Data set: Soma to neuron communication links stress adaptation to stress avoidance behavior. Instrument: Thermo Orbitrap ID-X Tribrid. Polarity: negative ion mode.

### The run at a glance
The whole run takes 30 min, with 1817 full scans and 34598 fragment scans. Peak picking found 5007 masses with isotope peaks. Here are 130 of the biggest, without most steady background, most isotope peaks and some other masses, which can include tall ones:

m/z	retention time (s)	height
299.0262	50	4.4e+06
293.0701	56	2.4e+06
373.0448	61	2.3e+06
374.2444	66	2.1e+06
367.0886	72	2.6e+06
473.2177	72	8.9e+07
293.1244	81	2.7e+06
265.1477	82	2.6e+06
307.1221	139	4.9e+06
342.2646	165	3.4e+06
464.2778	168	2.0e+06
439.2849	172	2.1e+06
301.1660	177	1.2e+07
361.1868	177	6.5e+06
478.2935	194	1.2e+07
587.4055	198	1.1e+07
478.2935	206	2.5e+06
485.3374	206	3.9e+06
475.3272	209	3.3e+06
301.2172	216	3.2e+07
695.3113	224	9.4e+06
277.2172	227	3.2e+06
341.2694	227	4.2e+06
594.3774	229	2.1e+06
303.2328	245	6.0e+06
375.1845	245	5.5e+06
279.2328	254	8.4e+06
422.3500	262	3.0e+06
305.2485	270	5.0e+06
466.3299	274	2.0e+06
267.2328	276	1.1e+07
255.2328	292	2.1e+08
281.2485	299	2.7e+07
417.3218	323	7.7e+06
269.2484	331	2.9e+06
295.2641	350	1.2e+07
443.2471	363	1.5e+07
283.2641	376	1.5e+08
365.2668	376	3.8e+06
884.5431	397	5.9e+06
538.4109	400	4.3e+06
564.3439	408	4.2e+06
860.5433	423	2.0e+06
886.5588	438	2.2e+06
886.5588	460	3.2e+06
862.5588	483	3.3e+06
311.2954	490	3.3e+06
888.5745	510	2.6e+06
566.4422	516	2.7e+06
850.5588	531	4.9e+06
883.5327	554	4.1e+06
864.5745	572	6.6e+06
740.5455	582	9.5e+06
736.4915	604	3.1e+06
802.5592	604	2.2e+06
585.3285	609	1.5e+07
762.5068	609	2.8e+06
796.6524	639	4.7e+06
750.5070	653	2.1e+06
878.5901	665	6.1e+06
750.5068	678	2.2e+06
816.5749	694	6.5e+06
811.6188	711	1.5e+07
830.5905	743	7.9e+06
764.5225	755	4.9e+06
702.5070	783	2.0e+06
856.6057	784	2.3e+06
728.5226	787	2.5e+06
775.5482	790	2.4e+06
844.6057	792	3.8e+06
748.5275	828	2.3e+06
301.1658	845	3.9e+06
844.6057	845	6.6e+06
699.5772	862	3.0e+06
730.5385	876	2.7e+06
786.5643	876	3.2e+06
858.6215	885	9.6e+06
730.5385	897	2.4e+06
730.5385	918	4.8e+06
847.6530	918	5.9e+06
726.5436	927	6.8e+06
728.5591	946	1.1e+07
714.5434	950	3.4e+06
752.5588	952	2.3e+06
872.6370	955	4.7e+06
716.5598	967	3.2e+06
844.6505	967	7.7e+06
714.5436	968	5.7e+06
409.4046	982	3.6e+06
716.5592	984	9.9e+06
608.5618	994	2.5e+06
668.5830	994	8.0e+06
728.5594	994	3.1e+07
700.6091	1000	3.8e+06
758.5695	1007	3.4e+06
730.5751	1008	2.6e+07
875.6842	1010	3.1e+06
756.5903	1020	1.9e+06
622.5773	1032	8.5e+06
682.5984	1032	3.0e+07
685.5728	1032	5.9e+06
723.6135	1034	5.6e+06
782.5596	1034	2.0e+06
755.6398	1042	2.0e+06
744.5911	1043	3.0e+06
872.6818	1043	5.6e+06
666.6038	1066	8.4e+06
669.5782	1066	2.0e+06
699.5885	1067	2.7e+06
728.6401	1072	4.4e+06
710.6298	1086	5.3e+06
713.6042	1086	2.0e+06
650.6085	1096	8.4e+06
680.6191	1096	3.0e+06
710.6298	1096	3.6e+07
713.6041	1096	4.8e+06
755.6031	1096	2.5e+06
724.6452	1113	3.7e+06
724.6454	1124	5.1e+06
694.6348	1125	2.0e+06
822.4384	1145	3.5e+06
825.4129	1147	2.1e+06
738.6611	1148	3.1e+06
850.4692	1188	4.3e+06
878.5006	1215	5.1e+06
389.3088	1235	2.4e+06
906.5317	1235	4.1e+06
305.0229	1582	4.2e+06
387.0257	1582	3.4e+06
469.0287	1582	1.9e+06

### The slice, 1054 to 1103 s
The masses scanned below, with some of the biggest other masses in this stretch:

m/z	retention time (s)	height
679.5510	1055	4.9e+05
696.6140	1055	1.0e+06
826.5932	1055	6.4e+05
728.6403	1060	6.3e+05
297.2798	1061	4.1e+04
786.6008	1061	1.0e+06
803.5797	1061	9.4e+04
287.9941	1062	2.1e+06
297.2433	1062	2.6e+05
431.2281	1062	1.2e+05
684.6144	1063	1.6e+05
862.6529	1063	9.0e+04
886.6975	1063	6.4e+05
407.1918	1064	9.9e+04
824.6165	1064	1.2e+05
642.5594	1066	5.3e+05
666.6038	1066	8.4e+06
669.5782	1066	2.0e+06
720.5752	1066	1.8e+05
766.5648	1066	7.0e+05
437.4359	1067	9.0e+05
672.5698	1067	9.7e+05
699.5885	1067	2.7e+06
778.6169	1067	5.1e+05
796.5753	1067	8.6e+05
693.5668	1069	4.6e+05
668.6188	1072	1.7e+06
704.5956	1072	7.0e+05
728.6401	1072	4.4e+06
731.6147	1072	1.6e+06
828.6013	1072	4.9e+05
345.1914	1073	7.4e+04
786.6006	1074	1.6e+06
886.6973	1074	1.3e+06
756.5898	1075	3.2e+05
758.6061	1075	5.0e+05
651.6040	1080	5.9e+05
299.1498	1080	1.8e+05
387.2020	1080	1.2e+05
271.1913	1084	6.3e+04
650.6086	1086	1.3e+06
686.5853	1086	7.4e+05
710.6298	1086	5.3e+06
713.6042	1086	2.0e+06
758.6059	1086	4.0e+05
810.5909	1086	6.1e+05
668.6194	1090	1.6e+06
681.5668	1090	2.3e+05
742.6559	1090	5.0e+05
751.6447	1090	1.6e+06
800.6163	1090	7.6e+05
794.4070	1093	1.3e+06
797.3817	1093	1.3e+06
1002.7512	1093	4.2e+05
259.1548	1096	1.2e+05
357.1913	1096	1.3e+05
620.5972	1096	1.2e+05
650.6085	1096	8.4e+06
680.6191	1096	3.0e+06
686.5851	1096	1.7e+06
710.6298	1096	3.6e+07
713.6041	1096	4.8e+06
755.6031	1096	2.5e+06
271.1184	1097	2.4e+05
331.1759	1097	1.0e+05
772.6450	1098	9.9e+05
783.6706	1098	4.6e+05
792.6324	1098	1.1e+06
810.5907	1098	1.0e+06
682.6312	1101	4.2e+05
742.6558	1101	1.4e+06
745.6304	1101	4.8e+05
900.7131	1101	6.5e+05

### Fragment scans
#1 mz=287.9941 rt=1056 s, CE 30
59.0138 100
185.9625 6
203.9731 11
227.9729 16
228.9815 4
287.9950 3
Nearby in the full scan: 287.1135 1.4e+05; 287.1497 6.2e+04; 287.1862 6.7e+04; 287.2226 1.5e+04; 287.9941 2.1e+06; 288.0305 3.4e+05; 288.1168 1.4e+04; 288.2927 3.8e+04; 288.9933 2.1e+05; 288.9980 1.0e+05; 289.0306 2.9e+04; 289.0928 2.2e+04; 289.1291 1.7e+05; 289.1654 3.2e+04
Precursor loses C2H4O2 to 227.9729. Ranked ion formulas (unconfirmed): C8H8N3O5P2- 0.68. Top candidate: [M-H]- of C8H9N3O5P2. Under C8H8N3O5P2-: peaks explained: 227.9729 C6H4N3O3P2-, 203.9731 C4H4N3O3P2-, 59.0138 C2H3O2-. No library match.

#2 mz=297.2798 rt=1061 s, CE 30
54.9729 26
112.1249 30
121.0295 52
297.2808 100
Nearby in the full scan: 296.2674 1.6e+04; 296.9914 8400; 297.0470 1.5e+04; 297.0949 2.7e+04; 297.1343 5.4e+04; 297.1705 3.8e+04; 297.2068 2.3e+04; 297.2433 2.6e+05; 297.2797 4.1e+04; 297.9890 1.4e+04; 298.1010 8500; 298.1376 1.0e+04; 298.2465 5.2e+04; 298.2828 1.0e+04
Tentative composition C19H37O2-. A better scan would help confirm this. The spectrum may be mixed.

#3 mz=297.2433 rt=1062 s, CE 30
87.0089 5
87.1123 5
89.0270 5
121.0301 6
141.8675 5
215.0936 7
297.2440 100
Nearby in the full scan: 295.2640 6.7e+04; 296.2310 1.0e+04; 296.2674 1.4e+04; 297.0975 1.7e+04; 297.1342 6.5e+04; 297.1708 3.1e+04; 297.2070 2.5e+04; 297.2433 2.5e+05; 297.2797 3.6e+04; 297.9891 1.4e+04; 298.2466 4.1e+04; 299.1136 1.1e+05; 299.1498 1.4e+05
Tentative composition C18H33O3-. A better scan would help confirm this.

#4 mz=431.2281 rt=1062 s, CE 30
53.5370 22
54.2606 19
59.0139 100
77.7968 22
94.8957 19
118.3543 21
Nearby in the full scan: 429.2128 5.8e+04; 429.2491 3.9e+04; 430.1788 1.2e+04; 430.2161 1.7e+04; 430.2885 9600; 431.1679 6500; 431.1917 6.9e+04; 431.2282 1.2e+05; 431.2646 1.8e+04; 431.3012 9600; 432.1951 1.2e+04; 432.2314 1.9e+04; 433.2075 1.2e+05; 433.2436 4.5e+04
Ion formula C21H35O9-; adduct and structure open. A better scan would help confirm this. Some main peaks are unassigned, so the spectrum may be mixed.

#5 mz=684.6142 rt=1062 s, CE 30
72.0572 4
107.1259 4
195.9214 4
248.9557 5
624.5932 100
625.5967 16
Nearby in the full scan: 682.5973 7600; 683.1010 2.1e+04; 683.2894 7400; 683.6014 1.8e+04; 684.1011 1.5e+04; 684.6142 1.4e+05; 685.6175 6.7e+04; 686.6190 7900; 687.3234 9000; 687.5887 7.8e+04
Probably Cer 39:0;O3, C39H79NO4, as [M+CH3COO]-. Estimated probability 0.75.
Annotated peaks:
- 624.5932 = C39H78NO4- (loss of C2H4O2)

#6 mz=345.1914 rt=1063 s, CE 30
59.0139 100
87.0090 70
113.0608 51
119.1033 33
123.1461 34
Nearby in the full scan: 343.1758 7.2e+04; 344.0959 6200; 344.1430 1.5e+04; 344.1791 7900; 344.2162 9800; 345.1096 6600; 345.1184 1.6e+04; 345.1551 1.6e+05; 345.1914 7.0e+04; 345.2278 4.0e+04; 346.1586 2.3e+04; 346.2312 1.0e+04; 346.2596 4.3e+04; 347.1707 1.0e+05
Tentative composition C17H29O7-. Estimated probability 0.64. The spectrum may be mixed.
Annotated peaks:
- 59.0139 = C2H3O2-
- 87.0090 = C3H3O3-
- 113.0608 = C6H9O2-

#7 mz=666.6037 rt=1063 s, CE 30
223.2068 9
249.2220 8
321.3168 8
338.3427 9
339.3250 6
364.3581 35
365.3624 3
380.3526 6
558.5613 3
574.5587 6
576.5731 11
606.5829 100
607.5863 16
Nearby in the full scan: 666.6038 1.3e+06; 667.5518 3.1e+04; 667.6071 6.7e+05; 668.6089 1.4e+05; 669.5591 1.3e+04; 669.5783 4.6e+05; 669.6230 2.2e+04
Likely formula C39H77NO3 ([M+CH3COO]-, ion C41H80NO5-). Estimated probability 0.98. Likely class: Sphingolipids.
Annotated peaks:
- 223.2068 = C15H27O-
- 249.2220 = C17H29O-
- 321.3168 = C22H41O-
- 338.3427 = C22H44NO-
- 364.3581 = C24H46NO-
- 380.3526 = C24H46NO2-
- 576.5731 = C38H74NO2- (loss of C3H6O3)
- 606.5829 = C39H76NO3- (loss of C2H4O2)

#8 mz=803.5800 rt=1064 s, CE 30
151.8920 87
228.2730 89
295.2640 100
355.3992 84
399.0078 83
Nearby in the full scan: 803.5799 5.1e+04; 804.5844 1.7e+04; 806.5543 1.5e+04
Tentative composition C44H84O10P-. A better scan would help confirm this. Some main peaks are unassigned, so the spectrum may be mixed.

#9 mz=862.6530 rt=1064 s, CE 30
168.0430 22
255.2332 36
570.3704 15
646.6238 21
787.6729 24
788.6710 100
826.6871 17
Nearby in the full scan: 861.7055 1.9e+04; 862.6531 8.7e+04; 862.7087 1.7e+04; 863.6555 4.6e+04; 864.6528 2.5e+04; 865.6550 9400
Ion formula C48H93ClNO9-; adduct and structure open. Another ion of the same compound would help confirm this.

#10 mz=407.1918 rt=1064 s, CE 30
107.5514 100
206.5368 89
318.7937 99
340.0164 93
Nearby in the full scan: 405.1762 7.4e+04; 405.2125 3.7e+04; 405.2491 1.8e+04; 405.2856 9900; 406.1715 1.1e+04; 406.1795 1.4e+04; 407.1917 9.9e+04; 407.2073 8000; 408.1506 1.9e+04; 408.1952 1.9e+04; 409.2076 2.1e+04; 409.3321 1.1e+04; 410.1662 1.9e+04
Tentative composition C18H31O10-. A better scan would help confirm this. Some main peaks are unassigned, so the spectrum may be mixed.

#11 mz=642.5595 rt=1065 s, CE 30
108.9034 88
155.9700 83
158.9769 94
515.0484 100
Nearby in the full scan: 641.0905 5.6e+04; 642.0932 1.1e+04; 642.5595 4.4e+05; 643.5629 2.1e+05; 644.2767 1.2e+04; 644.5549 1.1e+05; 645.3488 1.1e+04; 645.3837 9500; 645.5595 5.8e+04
Elutes with scan 7, and the two masses fit one molecule, C39H77NO3, as [M+CH3COO]- there and [M+Cl]- here. Going by this scan only: Reads as inorganic or metal-containing ion. Estimated probability 0.65.

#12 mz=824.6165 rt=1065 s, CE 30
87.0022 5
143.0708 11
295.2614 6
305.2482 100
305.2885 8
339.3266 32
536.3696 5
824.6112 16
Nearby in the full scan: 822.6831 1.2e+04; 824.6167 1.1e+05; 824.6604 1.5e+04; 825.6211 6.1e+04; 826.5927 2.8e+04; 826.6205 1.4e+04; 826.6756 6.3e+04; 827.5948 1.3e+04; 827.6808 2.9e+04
Ion formula C47H87NO8P-; adduct and structure open. Estimated probability 0.99. Likely class: Glycerophospholipids.
Annotated peaks:
- 143.0708 = C7H11O3-
- 305.2482 = C20H33O2-
- 339.3266 = C22H43O2-
- 824.6112 = precursor

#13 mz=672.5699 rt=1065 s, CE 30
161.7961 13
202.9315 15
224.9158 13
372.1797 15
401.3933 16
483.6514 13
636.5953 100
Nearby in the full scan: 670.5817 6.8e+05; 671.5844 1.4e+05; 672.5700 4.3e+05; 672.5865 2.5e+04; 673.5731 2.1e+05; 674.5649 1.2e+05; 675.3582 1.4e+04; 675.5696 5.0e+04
Reads as inorganic or metal-containing ion. Estimated probability 0.65.

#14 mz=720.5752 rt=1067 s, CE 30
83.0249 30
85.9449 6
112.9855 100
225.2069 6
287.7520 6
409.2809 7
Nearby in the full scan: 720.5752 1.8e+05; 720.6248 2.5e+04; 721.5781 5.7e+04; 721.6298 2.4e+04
Comes out with scan 7, and the two masses fit one molecule, C39H77NO3, as [M+CH3COO]- there and [M+CF3COO]- here. The ion is then C41H77F3NO5-.
Annotated peaks:
- 112.9855 = C2F3O2-

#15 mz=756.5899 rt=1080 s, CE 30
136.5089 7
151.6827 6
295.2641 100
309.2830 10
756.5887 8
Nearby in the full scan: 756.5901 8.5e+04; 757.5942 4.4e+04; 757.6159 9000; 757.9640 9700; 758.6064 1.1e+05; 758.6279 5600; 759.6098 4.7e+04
Likely formula C43H84NO7P ([M-H]-, ion C43H83NO7P-). Estimated probability 0.91. Likely class: Glycerophospholipids. A better scan would help confirm this.
Annotated peaks:
- 295.2641 = C19H35O2-
- 756.5887 = precursor

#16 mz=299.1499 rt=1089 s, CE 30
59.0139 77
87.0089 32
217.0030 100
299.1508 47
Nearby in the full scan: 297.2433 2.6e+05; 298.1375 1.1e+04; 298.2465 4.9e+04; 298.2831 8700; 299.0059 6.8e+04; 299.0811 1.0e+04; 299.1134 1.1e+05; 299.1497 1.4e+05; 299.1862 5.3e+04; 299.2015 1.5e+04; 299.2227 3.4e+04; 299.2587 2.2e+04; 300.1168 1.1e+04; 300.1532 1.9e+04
Tentative composition C15H23O6-. Another ion of the same compound would help confirm this. Estimated probability 0.82. The spectrum may be mixed.
Annotated peaks:
- 59.0139 = C2H3O2-
- 87.0089 = C3H3O3-
- 299.1508 = precursor

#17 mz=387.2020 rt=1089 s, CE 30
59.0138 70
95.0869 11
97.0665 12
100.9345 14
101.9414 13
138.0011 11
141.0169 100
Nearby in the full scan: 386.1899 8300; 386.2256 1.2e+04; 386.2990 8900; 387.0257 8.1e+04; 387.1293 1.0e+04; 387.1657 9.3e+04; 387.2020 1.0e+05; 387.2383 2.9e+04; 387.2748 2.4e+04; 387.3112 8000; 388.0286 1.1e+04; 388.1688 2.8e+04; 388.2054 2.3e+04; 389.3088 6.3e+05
Tentative composition C19H31O8-. A better scan would help confirm this. Some main peaks are unassigned, so the spectrum may be mixed. The spectrum may be mixed.

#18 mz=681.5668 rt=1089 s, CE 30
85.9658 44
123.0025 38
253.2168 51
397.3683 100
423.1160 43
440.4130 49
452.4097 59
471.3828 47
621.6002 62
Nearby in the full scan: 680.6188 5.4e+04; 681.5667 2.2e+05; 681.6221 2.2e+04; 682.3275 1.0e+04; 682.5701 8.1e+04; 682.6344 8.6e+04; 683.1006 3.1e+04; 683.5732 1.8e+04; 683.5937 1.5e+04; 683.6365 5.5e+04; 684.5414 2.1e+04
Tentative composition C41H77O7-.

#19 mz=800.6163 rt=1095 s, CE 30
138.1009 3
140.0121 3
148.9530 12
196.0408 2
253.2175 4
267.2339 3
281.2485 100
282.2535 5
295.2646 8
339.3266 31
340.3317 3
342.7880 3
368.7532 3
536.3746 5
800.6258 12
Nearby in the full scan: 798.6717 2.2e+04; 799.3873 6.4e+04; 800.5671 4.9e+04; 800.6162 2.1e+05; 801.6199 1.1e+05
Fragments are those of a phosphatidylethanolamine. Mass fits PE 18:1_22:0, C45H88NO8P, as [M-H]-. Chain lengths come from the fragments; sn-positions and double-bond positions are open.
Annotated peaks:
- 281.2485 = C18H33O2-
- 295.2646 = C19H35O2-
- 339.3266 = C22H43O2-
- 800.6258 = precursor

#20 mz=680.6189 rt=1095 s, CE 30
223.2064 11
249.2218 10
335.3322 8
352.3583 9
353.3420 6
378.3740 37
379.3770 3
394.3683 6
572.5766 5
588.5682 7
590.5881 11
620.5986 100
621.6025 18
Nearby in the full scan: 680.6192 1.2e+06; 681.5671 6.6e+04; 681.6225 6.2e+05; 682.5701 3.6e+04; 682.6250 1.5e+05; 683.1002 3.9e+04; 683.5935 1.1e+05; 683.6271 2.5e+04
Likely formula C40H79NO3 ([M+CH3COO]-, ion C42H82NO5-). Estimated probability 0.99. Likely class: Sphingolipids.
Annotated peaks:
- 223.2064 = C15H27O-
- 249.2218 = C17H29O-
- 335.3322 = C23H43O-
- 352.3583 = C23H46NO-
- 353.3420 = C23H45O2-
- 378.3740 = C25H48NO-
- 394.3683 = C25H48NO2-
- 572.5766 = C39H74NO-
- 590.5881 = C39H76NO2- (loss of C3H6O3)
- 620.5986 = C40H78NO3- (loss of C2H4O2)

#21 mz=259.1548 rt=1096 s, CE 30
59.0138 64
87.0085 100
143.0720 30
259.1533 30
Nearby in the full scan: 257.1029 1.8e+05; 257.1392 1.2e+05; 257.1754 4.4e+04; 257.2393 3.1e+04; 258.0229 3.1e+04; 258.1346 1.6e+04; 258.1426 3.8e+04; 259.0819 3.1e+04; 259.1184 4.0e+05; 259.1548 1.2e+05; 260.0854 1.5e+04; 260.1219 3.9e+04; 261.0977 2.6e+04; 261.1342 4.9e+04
Ion formula C13H23O5-; adduct and structure open. Estimated probability 0.99.
Annotated peaks:
- 59.0138 = C2H3O2-
- 87.0085 = C3H3O3-
- 143.0720 = C7H11O3-
- 259.1533 = precursor

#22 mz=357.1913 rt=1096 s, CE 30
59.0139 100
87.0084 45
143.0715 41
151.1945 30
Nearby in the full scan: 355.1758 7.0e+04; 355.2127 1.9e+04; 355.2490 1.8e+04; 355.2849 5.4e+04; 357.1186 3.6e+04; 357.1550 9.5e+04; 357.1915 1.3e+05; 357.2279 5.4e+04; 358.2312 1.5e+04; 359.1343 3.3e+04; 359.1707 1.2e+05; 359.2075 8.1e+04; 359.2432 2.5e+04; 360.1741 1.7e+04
Ion formula C18H29O7-; adduct and structure open. Estimated probability 0.96.
Annotated peaks:
- 59.0139 = C2H3O2-
- 87.0084 = C3H3O3-
- 143.0715 = C7H11O3-

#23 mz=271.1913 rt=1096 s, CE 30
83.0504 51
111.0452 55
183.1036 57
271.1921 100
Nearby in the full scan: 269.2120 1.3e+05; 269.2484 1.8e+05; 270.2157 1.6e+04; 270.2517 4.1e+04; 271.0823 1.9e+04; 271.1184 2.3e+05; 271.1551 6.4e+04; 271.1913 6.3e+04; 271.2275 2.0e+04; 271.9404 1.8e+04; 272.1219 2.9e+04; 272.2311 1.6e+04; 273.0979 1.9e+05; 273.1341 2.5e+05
Ion formula C15H27O4-; adduct and structure open. Estimated probability 0.98.
Annotated peaks:
- 83.0504 = C5H7O-
- 111.0452 = C6H7O2-
- 183.1036 = C10H15O3- (loss of C5H12O)
- 271.1921 = precursor

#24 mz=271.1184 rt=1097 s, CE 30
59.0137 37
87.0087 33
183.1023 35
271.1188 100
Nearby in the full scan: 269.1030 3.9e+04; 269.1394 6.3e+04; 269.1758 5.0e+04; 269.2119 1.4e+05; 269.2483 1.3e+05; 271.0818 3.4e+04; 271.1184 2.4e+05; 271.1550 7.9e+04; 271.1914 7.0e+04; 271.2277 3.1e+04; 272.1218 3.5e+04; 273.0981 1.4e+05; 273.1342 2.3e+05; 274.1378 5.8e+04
Ion formula C13H19O6-; adduct and structure open. Estimated probability 0.99.
Annotated peaks:
- 59.0137 = C2H3O2-
- 87.0087 = C3H3O3-
- 183.1023 = C10H15O3- (loss of C3H4O3)
- 271.1188 = precursor

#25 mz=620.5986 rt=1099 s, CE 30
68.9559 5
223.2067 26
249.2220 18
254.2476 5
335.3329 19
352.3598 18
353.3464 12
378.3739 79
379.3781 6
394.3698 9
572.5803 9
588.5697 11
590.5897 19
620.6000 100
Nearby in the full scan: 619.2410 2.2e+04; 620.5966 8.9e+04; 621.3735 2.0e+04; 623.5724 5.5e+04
Appears at about the same time as scan 20, and the two masses fit one molecule, C40H79NO3, as [M+CH3COO]- there and [M-H]- here. Lipid Cer 40:1;O2 (C40H79NO3, [M-H]-); chains and positions are not fixed. Estimated probability 0.92.
Annotated peaks:
- 223.2067 = C15H27O-
- 249.2220 = C17H29O-
- 378.3739 = C25H48NO-
- 394.3698 = C25H48NO2-
- 590.5897 = C39H76NO2- (loss of CH2O)
- 620.6000 = precursor

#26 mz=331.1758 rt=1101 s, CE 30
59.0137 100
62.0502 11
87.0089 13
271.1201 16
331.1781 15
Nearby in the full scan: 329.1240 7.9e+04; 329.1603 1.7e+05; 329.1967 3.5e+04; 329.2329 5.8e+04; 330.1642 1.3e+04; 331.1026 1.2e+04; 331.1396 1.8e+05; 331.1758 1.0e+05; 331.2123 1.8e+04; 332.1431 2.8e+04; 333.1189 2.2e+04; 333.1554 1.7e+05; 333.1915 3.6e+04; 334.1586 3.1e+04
Ion formula C16H27O7-; adduct and structure open. Estimated probability 0.98.
Annotated peaks:
- 59.0137 = C2H3O2-
- 87.0089 = C3H3O3-
- 331.1781 = precursor

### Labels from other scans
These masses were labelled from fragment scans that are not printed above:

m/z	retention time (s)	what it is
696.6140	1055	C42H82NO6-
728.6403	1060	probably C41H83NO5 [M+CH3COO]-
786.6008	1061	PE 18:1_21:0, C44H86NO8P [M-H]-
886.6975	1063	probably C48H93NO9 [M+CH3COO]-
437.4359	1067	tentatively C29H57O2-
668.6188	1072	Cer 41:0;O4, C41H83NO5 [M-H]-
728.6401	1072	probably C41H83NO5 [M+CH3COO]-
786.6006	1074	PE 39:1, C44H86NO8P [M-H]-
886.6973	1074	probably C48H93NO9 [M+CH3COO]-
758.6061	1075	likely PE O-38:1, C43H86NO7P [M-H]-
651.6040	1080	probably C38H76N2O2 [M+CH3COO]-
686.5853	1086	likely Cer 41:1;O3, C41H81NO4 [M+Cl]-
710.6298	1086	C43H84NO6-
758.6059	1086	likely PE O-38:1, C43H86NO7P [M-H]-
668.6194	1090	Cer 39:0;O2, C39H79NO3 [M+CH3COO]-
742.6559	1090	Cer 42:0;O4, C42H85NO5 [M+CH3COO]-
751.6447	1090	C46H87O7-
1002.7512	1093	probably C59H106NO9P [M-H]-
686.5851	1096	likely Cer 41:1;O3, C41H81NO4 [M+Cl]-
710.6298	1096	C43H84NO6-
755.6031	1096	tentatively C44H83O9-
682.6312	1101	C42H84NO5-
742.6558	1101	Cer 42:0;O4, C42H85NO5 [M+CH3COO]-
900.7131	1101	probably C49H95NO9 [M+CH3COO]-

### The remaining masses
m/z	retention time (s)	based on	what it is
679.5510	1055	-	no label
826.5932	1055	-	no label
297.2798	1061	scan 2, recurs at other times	tentatively C19H37O2- (the spectrum may be mixed) (perhaps background, or a peak's tail)
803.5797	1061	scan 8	tentatively C44H84O10P- (the spectrum may be mixed)
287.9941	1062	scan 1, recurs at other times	no label (perhaps background, or a peak's tail)
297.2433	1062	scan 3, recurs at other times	tentatively C18H33O3- (perhaps background, or a peak's tail)
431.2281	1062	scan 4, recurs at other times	probably C21H35O9- (the spectrum may be mixed) (perhaps background, or a peak's tail)
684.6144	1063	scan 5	likely Cer 39:0;O3, C39H79NO4 [M+CH3COO]-
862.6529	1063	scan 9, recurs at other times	probably C48H93ClNO9- (perhaps background, or a peak's tail)
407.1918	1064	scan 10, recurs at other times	tentatively C18H31O10- (the spectrum may be mixed) (perhaps background, or a peak's tail)
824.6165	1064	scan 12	C47H87NO8P-
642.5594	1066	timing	probably [M+Cl]- of the molecule that gives 666.6038 (C39H77NO3)
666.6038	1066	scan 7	probably C39H77NO3 [M+CH3COO]-
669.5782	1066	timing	probably [M+NO3]- of the molecule that gives 666.6038 (C39H77NO3)
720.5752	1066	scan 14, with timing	probably [M+CF3COO]- of the molecule that gives 666.6038 (C39H77NO3)
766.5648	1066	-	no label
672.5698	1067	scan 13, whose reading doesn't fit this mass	no label
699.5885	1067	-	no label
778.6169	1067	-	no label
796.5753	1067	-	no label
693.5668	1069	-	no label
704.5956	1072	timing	probably [M+Cl]- of the molecule that gives 668.6188 (Cer 41:0;O4)
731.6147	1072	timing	probably [M+NO3]- of the molecule that gives 668.6188 (Cer 41:0;O4)
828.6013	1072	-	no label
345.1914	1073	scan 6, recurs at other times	tentatively C17H29O7- (the spectrum may be mixed) (perhaps background, or a peak's tail)
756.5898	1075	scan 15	probably C43H84NO7P [M-H]-
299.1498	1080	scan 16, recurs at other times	tentatively C15H23O6- (the spectrum may be mixed) (perhaps background, or a peak's tail)
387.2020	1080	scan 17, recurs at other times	tentatively C19H31O8- (the spectrum may be mixed) (perhaps background, or a peak's tail)
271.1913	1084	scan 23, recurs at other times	C15H27O4- (perhaps background, or a peak's tail)
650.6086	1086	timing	probably [M-H]- of the molecule that gives 686.5853 (likely Cer 41:1;O3)
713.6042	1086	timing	probably [M+NO3]- of the molecule that gives 686.5853 (likely Cer 41:1;O3)
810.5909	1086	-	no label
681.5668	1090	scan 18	tentatively C41H77O7-
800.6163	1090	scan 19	PE 18:1_22:0, C45H88NO8P [M-H]-
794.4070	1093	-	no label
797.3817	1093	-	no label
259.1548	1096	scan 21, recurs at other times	C13H23O5- (perhaps background, or a peak's tail)
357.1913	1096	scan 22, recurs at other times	C18H29O7- (perhaps background, or a peak's tail)
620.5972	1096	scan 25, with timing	probably [M-H]- of the molecule that gives 680.6191 (C40H79NO3)
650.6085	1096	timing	probably [M-H]- of the molecule that gives 686.5851 (likely Cer 41:1;O3)
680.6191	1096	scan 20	probably C40H79NO3 [M+CH3COO]-
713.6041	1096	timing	probably [M+NO3]- of the molecule that gives 686.5851 (likely Cer 41:1;O3)
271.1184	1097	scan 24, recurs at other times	C13H19O6- (perhaps background, or a peak's tail)
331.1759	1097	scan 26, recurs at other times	C16H27O7- (perhaps background, or a peak's tail)
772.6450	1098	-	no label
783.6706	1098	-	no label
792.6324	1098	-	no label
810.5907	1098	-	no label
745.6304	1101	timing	probably [M+NO3]- of the molecule that gives 742.6558 (Cer 42:0;O4)

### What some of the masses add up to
- At 1066 s, 4 masses probably come from one molecule, C39H77NO3: 666.6038 [M+CH3COO]-, 642.5594 [M+Cl]-, 669.5782 [M+NO3]- and 720.5752 [M+CF3COO]-.
- At 1072 s, 3 masses probably come from one molecule, Cer 41:0;O4 (C41H83NO5): 668.6188 [M-H]-, 704.5956 [M+Cl]- and 731.6147 [M+NO3]-.
- At 1086 s, 3 masses probably come from one molecule, likely Cer 41:1;O3 (C41H81NO4): 686.5853 [M+Cl]-, 650.6086 [M-H]- and 713.6042 [M+NO3]-.
- At 1096 s, 3 masses probably come from one molecule, likely Cer 41:1;O3 (C41H81NO4): 686.5851 [M+Cl]-, 650.6085 [M-H]- and 713.6041 [M+NO3]-.
- At 1096 s, 2 masses probably come from one molecule, C40H79NO3: 680.6191 [M+CH3COO]- and 620.5972 [M-H]-.
- At 1101 s, 2 masses probably come from one molecule, Cer 42:0;O4 (C42H85NO5): 742.6558 [M+CH3COO]- and 745.6304 [M+NO3]-.